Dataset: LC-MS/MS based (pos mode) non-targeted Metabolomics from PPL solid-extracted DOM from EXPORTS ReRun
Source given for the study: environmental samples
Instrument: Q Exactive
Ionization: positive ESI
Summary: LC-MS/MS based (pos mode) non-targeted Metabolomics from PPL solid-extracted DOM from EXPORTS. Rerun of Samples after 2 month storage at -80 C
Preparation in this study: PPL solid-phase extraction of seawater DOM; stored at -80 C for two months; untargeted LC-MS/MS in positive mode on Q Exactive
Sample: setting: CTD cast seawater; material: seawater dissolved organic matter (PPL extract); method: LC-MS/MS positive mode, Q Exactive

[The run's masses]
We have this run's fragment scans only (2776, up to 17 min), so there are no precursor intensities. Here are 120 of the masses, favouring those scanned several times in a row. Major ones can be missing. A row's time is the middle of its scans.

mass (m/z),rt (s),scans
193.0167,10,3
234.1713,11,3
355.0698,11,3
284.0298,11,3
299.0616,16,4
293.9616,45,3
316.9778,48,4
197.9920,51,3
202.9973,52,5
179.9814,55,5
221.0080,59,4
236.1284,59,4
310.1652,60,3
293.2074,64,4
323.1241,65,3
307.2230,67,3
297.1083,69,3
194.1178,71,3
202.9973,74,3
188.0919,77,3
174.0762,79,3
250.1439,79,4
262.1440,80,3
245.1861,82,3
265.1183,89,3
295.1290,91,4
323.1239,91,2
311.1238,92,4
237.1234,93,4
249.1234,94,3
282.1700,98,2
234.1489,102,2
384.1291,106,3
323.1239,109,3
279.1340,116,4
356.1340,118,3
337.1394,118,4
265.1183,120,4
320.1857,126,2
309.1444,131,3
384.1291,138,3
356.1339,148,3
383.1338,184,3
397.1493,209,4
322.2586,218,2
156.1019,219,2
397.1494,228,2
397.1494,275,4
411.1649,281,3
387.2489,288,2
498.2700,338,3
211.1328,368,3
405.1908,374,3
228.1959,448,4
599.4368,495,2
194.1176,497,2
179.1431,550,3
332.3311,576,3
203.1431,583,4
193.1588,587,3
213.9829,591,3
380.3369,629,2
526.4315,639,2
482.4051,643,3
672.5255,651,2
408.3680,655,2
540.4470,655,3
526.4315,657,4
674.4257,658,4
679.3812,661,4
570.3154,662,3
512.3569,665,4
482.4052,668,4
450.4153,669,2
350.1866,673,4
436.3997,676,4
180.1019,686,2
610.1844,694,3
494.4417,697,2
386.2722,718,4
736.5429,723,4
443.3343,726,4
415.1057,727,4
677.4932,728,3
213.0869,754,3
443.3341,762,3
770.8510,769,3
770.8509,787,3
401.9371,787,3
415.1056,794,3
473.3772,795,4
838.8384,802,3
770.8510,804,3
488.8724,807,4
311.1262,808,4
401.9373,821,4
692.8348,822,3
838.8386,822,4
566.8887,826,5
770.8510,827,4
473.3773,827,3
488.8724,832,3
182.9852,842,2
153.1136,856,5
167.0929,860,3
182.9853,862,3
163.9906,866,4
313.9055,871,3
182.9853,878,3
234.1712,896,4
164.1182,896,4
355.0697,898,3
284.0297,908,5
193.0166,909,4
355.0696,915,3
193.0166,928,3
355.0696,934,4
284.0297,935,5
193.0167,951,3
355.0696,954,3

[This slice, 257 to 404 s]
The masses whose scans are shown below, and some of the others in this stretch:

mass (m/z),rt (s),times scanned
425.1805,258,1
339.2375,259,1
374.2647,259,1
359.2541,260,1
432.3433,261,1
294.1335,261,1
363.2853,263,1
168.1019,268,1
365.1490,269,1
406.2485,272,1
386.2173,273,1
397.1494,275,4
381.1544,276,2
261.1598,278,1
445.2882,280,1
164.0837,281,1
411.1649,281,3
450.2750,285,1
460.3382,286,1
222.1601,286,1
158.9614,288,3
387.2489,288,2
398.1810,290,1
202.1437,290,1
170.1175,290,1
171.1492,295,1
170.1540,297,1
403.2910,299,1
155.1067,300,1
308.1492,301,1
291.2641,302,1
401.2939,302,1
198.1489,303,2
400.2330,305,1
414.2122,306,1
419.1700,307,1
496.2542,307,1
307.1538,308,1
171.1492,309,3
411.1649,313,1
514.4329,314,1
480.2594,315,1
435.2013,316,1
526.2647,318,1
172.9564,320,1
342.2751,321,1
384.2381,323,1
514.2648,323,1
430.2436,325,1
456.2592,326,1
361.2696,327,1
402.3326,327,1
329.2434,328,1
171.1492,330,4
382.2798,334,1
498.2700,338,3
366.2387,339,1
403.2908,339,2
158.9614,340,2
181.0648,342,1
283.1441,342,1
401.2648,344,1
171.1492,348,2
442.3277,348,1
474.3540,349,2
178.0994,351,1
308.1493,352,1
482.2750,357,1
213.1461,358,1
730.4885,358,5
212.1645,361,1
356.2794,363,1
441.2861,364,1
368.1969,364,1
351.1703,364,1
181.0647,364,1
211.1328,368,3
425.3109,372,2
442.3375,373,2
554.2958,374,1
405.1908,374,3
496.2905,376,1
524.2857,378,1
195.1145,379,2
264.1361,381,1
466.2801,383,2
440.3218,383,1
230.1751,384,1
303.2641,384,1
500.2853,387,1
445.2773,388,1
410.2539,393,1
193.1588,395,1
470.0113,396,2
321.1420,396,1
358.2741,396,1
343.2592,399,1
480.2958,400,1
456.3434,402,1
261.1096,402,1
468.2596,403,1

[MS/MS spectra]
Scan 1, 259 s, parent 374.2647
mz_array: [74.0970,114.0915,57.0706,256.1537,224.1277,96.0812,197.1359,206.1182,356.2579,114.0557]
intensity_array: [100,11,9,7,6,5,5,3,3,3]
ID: Fragments with one fitting formula: 114.0915 C6H12NO+, 74.0970 C4H12N+. Tentative formulas, best first: C18H36N3O5+ 0.44.

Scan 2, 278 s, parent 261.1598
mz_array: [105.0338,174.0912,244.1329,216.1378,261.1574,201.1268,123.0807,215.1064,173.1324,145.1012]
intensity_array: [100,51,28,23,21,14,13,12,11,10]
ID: Likely formula C15H20N2O2 ([M+H]+, ion C15H21N2O2+).
Fragment ions:
  105.0338 C7H5O+
  123.0807 C8H11O+
  145.1012 C11H13+
  173.1324 C13H17+ (C2H4N2O2 lost)
  174.0912 C11H12NO+ (C4H9NO lost)
  215.1064 C14H15O2+ (CH6N2 lost)

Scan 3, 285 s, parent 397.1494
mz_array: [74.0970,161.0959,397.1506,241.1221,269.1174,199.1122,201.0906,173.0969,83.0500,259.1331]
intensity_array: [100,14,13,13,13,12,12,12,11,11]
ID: Best ion formula, uncertain: C19H25O9+.
Fragment ions:
  83.0500 C5H7O+
  161.0959 C11H13O+
  173.0969 C12H13O+
  199.1122 C14H15O+
  241.1221 C16H17O2+
  259.1331 C16H19O3+
  269.1174 C17H17O3+
  397.1506 C19H25O9+ (precursor)
Candidates for C19H24O9 [M+H]+, with the chance of each:
  10% CC1=CC2OC3C(OC(=O)CCC(=O)O)CC(C)(C34CO4)C2(CO)C(O)C1=O
  5% CC1=CC(=O)OC1C1(C)CC2OC(=O)C(O)C3(O)C(C)C(O)C4(O)OCC23C14
  85% none of these

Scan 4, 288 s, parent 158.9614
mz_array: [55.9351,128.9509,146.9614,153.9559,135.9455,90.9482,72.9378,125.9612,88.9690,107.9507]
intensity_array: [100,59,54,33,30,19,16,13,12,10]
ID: Likely salt cluster ion.

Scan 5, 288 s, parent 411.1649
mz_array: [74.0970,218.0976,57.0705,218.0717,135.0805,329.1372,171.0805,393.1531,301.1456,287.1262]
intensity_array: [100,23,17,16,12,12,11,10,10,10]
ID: The ion is C20H27O9+. A better scan would help confirm this. Much of the strong signal is not assigned to this ion.

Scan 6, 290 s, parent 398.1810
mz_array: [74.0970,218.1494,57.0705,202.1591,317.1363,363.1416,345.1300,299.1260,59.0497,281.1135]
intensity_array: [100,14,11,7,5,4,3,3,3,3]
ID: Best ion formula, uncertain: C19H28NO8+.
Fragment ions:
  57.0705 C4H9+
  74.0970 C4H12N+
  202.1591 C14H20N+

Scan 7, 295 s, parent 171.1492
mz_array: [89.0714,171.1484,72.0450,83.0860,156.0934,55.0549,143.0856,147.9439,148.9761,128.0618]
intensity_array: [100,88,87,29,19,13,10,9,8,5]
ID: [M+H]+ of C9H18N2O; best candidate, uncertain: 3-Cyclohexyl-1,1-dimethylurea, CN(C)C(=O)NC1CCCCC1.
Fragment ions:
  55.0549 C4H7+
  72.0450 C3H6NO+ (C6H13N lost)
  83.0860 C6H11+ (C3H8N2O lost)
  89.0714 C3H9N2O+ (C6H10 lost)
  171.1484 C9H19N2O+ (precursor)
Candidates for C9H18N2O [M+H]+, with the chance of each:
  55% 3-Cyclohexyl-1,1-dimethylurea, CN(C)C(=O)NC1CCCCC1
  45% none of these

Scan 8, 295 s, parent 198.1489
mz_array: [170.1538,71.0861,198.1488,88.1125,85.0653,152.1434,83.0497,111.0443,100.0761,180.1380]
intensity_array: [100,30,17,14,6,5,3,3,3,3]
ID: Tentatively 6-oxo-6-(pentylamino)hexanoic acid, CCCCCNC(=O)CCCCC(=O)O or a related isomer (C11H21NO3, [M+H-H2O]+).
Fragment ions:
  71.0861 C5H11+
  85.0653 C5H9O+
  88.1125 C5H14N+
  152.1434 C10H18N+ (CH2O2 lost)
  170.1538 C10H20NO+ (CO lost)
  198.1488 C11H20NO2+ (precursor)
Candidates for C11H21NO3 [M+H-H2O]+, with the chance of each:
  35% 6-oxo-6-(pentylamino)hexanoic acid, CCCCCNC(=O)CCCCC(=O)O
  16% 6-(2-methylbutylamino)-6-oxohexanoic acid, CCC(C)CNC(=O)CCCCC(=O)O
  5% 6-(3-methylbutylamino)-6-oxohexanoic acid, CC(C)CCNC(=O)CCCCC(=O)O
  44% none of these

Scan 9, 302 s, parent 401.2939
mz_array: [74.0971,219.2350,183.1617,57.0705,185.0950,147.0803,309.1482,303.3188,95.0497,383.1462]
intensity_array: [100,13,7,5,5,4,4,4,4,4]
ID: Fragments with one fitting formula: 74.0971 C4H12N+, 57.0705 C4H9+.

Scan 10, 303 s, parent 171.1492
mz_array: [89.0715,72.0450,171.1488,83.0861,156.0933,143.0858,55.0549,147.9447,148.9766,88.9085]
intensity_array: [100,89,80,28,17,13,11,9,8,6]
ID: [M+H]+ of C9H18N2O; best candidate, uncertain: 3-Cyclohexyl-1,1-dimethylurea, CN(C)C(=O)NC1CCCCC1.
Fragment ions:
  55.0549 C4H7+
  72.0450 C3H6NO+ (C6H13N lost)
  83.0861 C6H11+ (C3H8N2O lost)
  89.0715 C3H9N2O+ (C6H10 lost)
  171.1488 C9H19N2O+ (precursor)
Candidates for C9H18N2O [M+H]+, with the chance of each:
  54% 3-Cyclohexyl-1,1-dimethylurea, CN(C)C(=O)NC1CCCCC1
  46% none of these

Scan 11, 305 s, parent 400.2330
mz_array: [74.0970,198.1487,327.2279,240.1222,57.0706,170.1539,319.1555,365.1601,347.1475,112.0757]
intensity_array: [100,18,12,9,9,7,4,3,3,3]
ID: Best ion formula, uncertain: C20H34NO7+. This ion alone may not settle the call.
Fragment ions:
  57.0706 C4H9+
  74.0970 C4H12N+
  170.1539 C10H20NO+
  198.1487 C11H20NO2+

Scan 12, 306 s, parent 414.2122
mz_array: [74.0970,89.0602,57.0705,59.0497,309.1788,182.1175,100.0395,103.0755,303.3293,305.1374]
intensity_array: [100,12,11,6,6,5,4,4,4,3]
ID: Best ion formula, uncertain: C20H32NO8+. A better scan would help confirm this.
Fragment ions:
  57.0705 C4H9+
  59.0497 C3H7O+
  89.0602 C4H9O2+
  182.1175 C10H16NO2+

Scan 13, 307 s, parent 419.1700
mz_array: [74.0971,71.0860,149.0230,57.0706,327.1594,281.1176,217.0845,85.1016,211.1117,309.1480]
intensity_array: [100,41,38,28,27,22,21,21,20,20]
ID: Best ion formula, uncertain: C22H27O8+.
Fragment ions:
  57.0706 C4H9+
  71.0860 C5H11+
  85.1016 C6H13+
  149.0230 C8H5O3+
  211.1117 C15H15O+
  281.1176 C18H17O3+
  327.1594 C20H23O4+ (C2H4O4 lost)

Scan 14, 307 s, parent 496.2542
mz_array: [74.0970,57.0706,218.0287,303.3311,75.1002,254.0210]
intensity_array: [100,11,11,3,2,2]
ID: Best ion formula, uncertain: C25H38NO9+.
Fragment ions:
  57.0706 C4H9+
  74.0970 C4H12N+

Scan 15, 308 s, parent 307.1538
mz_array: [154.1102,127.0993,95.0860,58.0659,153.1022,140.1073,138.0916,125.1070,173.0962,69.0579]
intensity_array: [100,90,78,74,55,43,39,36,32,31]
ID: Likely formula C17H22O5 ([M+H]+, ion C17H23O5+).

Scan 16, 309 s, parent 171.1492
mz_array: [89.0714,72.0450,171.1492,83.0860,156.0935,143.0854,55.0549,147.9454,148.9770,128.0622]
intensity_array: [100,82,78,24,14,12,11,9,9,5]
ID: [M+H]+ of C9H18N2O; best candidate, uncertain: 3-Cyclohexyl-1,1-dimethylurea, CN(C)C(=O)NC1CCCCC1.
Fragment ions:
  55.0549 C4H7+
  72.0450 C3H6NO+ (C6H13N lost)
  83.0860 C6H11+ (C3H8N2O lost)
  89.0714 C3H9N2O+ (C6H10 lost)
  171.1492 C9H19N2O+ (precursor)
Candidates for C9H18N2O [M+H]+, with the chance of each:
  55% 3-Cyclohexyl-1,1-dimethylurea, CN(C)C(=O)NC1CCCCC1
  45% none of these

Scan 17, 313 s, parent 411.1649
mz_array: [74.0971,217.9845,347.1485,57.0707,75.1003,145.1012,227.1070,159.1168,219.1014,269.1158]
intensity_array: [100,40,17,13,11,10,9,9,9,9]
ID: Best ion formula, uncertain: C20H27O9+. Much of the strong signal is not assigned to this ion.

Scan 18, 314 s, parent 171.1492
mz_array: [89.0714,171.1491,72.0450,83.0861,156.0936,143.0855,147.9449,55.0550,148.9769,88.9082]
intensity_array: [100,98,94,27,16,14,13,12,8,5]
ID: [M+H]+ of C9H18N2O; best candidate, uncertain: 3-Cyclohexyl-1,1-dimethylurea, CN(C)C(=O)NC1CCCCC1.
Fragment ions:
  55.0550 C4H7+
  72.0450 C3H6NO+ (C6H13N lost)
  83.0861 C6H11+ (C3H8N2O lost)
  89.0714 C3H9N2O+ (C6H10 lost)
  171.1491 C9H19N2O+ (precursor)
Candidates for C9H18N2O [M+H]+, with the chance of each:
  55% 3-Cyclohexyl-1,1-dimethylurea, CN(C)C(=O)NC1CCCCC1
  45% none of these

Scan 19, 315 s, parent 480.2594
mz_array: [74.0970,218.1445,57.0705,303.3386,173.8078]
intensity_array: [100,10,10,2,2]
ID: Best ion formula, uncertain: C25H38NO8+.
Fragment ions:
  57.0705 C4H9+
  74.0970 C4H12N+

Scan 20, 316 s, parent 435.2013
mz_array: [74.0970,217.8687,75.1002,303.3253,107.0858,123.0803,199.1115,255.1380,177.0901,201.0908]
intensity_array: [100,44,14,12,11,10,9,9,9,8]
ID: Best ion formula, uncertain: C23H31O8+. A better scan would help confirm this. Much of the strong signal is not assigned to this ion.

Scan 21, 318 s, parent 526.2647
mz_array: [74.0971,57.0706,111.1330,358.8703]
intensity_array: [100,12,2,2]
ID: Best ion formula, uncertain: C26H40NO10+.
Fragment ions:
  57.0706 C4H9+
  74.0971 C4H12N+
Candidates for C26H39NO10 [M+H]+, with the chance of each:
  10% CCC(C)NC(Cc1ccc(OC(=O)OC(C)C)c(OC(=O)OC(C)C)c1)(OC(=O)C(C)CC)C(=O)O
  90% none of these

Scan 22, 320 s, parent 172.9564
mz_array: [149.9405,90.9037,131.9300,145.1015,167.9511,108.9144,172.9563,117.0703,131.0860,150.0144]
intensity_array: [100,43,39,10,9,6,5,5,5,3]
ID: Likely inorganic or metal-containing ion.

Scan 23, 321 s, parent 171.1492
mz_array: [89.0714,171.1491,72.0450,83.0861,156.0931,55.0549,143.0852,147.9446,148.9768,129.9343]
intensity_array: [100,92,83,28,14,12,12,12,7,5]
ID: [M+H]+ of C9H18N2O; best candidate, uncertain: 3-Cyclohexyl-1,1-dimethylurea, CN(C)C(=O)NC1CCCCC1.
Fragment ions:
  55.0549 C4H7+
  72.0450 C3H6NO+ (C6H13N lost)
  83.0861 C6H11+ (C3H8N2O lost)
  89.0714 C3H9N2O+ (C6H10 lost)
  171.1491 C9H19N2O+ (precursor)
Candidates for C9H18N2O [M+H]+, with the chance of each:
  55% 3-Cyclohexyl-1,1-dimethylurea, CN(C)C(=O)NC1CCCCC1
  45% none of these

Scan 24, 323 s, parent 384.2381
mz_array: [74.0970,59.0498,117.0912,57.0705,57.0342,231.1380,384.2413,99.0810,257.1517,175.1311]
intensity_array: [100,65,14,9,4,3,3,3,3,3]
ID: Best ion formula, uncertain: C20H34NO6+.
Fragment ions:
  57.0342 C3H5O+
  57.0705 C4H9+
  59.0498 C3H7O+
  74.0970 C4H12N+
  117.0912 C6H13O2+
  384.2413 C20H34NO6+ (precursor)

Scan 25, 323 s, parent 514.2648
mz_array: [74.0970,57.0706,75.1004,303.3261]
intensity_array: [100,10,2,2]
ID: Fragments with one fitting formula: 74.0970 C4H12N+. Tentative formulas, best first: C25H40NO10+ 0.47.

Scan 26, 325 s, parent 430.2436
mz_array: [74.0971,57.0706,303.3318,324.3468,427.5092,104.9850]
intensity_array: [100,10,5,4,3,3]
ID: Fragments with one fitting formula: 74.0971 C4H12N+. Tentative formulas, best first: C21H36NO8+ 0.37.

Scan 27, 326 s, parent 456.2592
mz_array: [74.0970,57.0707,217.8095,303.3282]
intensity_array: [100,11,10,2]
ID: Fragments with one fitting formula: 74.0970 C4H12N+. Tentative formulas, best first: C23H38NO8+ 0.57.

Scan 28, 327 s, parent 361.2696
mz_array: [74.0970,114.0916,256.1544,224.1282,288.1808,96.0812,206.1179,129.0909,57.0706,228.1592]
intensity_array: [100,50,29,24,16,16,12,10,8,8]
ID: Best ion formula, uncertain: C18H37N2O5+. This ion alone may not settle the call.
Fragment ions:
  57.0706 C4H9+
  74.0970 C4H12N+
  96.0812 C6H10N+
  114.0916 C6H12NO+
  129.0909 C7H13O2+
  228.1592 C12H22NO3+
  288.1808 C14H26NO5+ (C4H11N lost)

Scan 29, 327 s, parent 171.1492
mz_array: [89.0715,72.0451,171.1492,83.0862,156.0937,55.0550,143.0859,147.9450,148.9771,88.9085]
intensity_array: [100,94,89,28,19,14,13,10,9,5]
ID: [M+H]+ of C9H18N2O; best candidate, uncertain: 3-Cyclohexyl-1,1-dimethylurea, CN(C)C(=O)NC1CCCCC1.
Fragment ions:
  55.0550 C4H7+
  72.0451 C3H6NO+ (C6H13N lost)
  83.0862 C6H11+ (C3H8N2O lost)
  89.0715 C3H9N2O+ (C6H10 lost)
  171.1492 C9H19N2O+ (precursor)
Candidates for C9H18N2O [M+H]+, with the chance of each:
  54% 3-Cyclohexyl-1,1-dimethylurea, CN(C)C(=O)NC1CCCCC1
  46% none of these

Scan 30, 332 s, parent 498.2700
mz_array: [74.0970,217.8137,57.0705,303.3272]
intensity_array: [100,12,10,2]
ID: Best ion formula, uncertain: C25H40NO9+. This ion alone may not settle the call.
Fragment ions:
  57.0705 C4H9+
  74.0970 C4H12N+

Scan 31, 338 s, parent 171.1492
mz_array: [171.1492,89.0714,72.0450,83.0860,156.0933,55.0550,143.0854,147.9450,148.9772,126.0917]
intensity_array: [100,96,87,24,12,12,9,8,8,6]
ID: [M+H]+ of C9H18N2O; best candidate, uncertain: 3-Cyclohexyl-1,1-dimethylurea, CN(C)C(=O)NC1CCCCC1.
Fragment ions:
  55.0550 C4H7+
  72.0450 C3H6NO+ (C6H13N lost)
  83.0860 C6H11+ (C3H8N2O lost)
  89.0714 C3H9N2O+ (C6H10 lost)
  126.0917 C7H12NO+ (C2H7N lost)
  171.1492 C9H19N2O+ (precursor)
Candidates for C9H18N2O [M+H]+, with the chance of each:
  54% 3-Cyclohexyl-1,1-dimethylurea, CN(C)C(=O)NC1CCCCC1
  46% none of these

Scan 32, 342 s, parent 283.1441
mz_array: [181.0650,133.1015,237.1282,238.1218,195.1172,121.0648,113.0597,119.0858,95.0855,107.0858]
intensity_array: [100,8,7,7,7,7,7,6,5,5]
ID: Likely formula C17H18N2O2 ([M+H]+, ion C17H19N2O2+).
Fragment ions:
  95.0855 C7H11+
  107.0858 C8H11+
  113.0597 C6H9O2+
  119.0858 C9H11+
  121.0648 C8H9O+
  133.1015 C10H13+
  181.0650 C13H9O+
  195.1172 C15H15+ (C2H4N2O2 lost)

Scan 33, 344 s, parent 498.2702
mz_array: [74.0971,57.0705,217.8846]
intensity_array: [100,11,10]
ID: Best ion formula, uncertain: C25H40NO9+. This ion alone may not settle the call.
Fragment ions:
  57.0705 C4H9+
  74.0971 C4H12N+

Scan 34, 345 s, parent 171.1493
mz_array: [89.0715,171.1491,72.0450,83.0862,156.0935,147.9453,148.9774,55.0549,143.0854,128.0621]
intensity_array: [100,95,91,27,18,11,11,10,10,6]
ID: [M+H]+ of C9H18N2O; best candidate, uncertain: 3-Cyclohexyl-1,1-dimethylurea, CN(C)C(=O)NC1CCCCC1.
Fragment ions:
  55.0549 C4H7+
  72.0450 C3H6NO+ (C6H13N lost)
  83.0862 C6H11+ (C3H8N2O lost)
  89.0715 C3H9N2O+ (C6H10 lost)
  171.1491 C9H19N2O+ (precursor)
Candidates for C9H18N2O [M+H]+, with the chance of each:
  54% 3-Cyclohexyl-1,1-dimethylurea, CN(C)C(=O)NC1CCCCC1
  46% none of these

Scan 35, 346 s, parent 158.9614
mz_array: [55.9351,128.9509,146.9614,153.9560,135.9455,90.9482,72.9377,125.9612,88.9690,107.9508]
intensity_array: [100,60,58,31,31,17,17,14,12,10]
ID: Likely salt cluster ion.

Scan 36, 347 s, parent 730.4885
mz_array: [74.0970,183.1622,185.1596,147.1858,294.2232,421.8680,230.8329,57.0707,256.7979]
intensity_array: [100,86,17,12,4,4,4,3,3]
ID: Fragments with one fitting formula: 74.0970 C4H12N+. Tentative formulas, best first: C42H68NO9+ 0.49.

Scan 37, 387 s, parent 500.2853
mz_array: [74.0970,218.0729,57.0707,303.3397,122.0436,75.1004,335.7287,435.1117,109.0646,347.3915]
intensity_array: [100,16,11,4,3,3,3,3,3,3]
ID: Fragments with one fitting formula: 74.0970 C4H12N+.

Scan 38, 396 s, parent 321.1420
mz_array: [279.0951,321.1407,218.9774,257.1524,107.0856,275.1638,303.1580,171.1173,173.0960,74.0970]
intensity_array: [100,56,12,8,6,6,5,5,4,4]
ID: Neutral losses: C3H6 to 279.0951. Tentative formulas, best first: C20H21N2S+ 0.64. If right, neutral C20H20N2S, [M+H]+. Under C20H21N2S+: fragments: 279.0951 C17H15N2S+, 171.1173 C13H15+, 107.0856 C8H11+, 74.0970 C4H12N+.

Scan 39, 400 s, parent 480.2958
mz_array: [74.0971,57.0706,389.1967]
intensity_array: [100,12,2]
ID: Best ion formula, uncertain: C26H42NO7+.
Fragment ions:
  57.0706 C4H9+
  74.0971 C4H12N+

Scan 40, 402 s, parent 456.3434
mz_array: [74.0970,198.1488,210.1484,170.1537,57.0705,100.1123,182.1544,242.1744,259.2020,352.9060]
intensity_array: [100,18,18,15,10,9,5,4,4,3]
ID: Likely formula C24H45N3O5 ([M+H]+, ion C24H46N3O5+).
Fragment ions:
  57.0705 C4H9+
  74.0970 C4H12N+
  100.1123 C6H14N+
  170.1537 C10H20NO+
  182.1544 C11H20NO+
  198.1488 C11H20NO2+
  259.2020 C13H27N2O3+

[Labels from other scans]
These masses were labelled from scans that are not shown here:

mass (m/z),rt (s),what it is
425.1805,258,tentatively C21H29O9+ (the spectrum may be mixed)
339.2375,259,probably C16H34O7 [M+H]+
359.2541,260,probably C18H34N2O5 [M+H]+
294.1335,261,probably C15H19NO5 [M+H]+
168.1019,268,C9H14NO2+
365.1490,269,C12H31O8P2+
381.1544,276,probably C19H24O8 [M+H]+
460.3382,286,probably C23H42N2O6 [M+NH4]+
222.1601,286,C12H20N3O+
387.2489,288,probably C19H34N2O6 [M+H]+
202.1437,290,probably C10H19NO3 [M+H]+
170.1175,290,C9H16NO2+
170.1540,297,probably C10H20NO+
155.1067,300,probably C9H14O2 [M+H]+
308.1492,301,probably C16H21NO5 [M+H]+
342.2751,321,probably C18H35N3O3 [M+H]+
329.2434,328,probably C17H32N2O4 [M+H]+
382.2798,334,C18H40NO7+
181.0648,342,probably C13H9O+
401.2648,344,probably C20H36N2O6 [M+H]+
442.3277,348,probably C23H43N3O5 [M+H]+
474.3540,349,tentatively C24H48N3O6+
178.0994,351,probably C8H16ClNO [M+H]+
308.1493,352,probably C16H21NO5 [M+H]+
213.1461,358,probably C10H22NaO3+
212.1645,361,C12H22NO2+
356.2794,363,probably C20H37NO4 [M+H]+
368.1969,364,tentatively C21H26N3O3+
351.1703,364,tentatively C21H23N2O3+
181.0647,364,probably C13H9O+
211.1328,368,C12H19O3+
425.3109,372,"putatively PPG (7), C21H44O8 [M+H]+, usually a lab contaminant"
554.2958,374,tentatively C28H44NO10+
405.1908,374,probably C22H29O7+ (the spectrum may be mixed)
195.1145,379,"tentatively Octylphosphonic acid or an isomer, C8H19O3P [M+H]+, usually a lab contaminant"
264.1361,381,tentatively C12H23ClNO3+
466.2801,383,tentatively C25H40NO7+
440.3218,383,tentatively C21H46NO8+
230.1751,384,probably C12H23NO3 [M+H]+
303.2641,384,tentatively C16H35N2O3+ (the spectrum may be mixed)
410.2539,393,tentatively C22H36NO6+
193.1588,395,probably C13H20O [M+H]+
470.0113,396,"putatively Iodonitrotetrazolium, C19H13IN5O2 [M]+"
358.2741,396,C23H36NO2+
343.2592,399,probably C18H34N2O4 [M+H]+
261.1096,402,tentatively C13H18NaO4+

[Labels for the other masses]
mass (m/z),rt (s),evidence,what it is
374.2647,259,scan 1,not assigned
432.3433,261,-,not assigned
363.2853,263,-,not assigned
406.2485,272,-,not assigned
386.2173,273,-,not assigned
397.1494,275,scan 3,tentatively C19H25O9+
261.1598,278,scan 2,probably C15H20N2O2 [M+H]+
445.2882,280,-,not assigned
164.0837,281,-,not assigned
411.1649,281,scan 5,probably C20H27O9+ (the spectrum may be mixed)
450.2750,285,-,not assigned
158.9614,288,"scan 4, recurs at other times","probably a salt cluster ion (perhaps background, or a peak's tail)"
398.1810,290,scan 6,tentatively C19H28NO8+
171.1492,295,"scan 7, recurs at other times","tentatively 3-Cyclohexyl-1,1-dimethylurea, C9H18N2O [M+H]+ (perhaps background, or a peak's tail)"
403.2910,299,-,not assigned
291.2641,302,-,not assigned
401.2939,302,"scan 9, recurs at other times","not assigned (perhaps background, or a peak's tail)"
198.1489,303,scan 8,"tentatively 6-oxo-6-(pentylamino)hexanoic acid or an isomer, C11H21NO3 [M+H-H2O]+"
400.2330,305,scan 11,tentatively C20H34NO7+
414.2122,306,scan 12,tentatively C20H32NO8+
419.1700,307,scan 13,tentatively C22H27O8+
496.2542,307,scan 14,tentatively C25H38NO9+
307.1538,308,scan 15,probably C17H22O5 [M+H]+
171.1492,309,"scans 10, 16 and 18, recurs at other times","tentatively 3-Cyclohexyl-1,1-dimethylurea, C9H18N2O [M+H]+ (perhaps background, or a peak's tail)"
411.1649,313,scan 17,tentatively C20H27O9+ (the spectrum may be mixed)
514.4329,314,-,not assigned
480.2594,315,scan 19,tentatively C25H38NO8+
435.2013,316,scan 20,tentatively C23H31O8+ (the spectrum may be mixed)
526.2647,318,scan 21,tentatively C26H40NO10+
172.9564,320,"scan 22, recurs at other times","probably an inorganic or metal-containing ion (perhaps background, or a peak's tail)"
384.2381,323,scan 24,tentatively C20H34NO6+
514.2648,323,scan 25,not assigned
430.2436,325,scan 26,not assigned
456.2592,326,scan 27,not assigned
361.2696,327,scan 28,tentatively C18H37N2O5+
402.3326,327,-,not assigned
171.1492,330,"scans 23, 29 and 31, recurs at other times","tentatively 3-Cyclohexyl-1,1-dimethylurea, C9H18N2O [M+H]+ (perhaps background, or a peak's tail)"
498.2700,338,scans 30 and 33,tentatively C25H40NO9+
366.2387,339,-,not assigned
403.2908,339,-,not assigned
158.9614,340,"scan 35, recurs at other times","probably a salt cluster ion (perhaps background, or a peak's tail)"
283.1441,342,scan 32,probably C17H18N2O2 [M+H]+
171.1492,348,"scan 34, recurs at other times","tentatively 3-Cyclohexyl-1,1-dimethylurea, C9H18N2O [M+H]+ (perhaps background, or a peak's tail)"
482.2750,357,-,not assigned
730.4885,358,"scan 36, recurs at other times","not assigned (perhaps background, or a peak's tail)"
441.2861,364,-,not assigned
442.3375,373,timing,"probably [M+NH4]+ of the molecule that gives 425.3109 (putatively PPG (7)), usually a lab contaminant"
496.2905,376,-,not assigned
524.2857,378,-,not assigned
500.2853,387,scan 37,not assigned
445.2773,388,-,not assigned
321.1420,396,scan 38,not assigned
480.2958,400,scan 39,tentatively C26H42NO7+
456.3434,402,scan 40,probably C24H45N3O5 [M+H]+
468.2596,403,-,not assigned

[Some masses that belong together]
- At 372 s, 2 masses probably come from one molecule, putatively PPG (7) (C21H44O8), usually a lab contaminant: 425.3109 [M+H]+ and 442.3375 [M+NH4]+.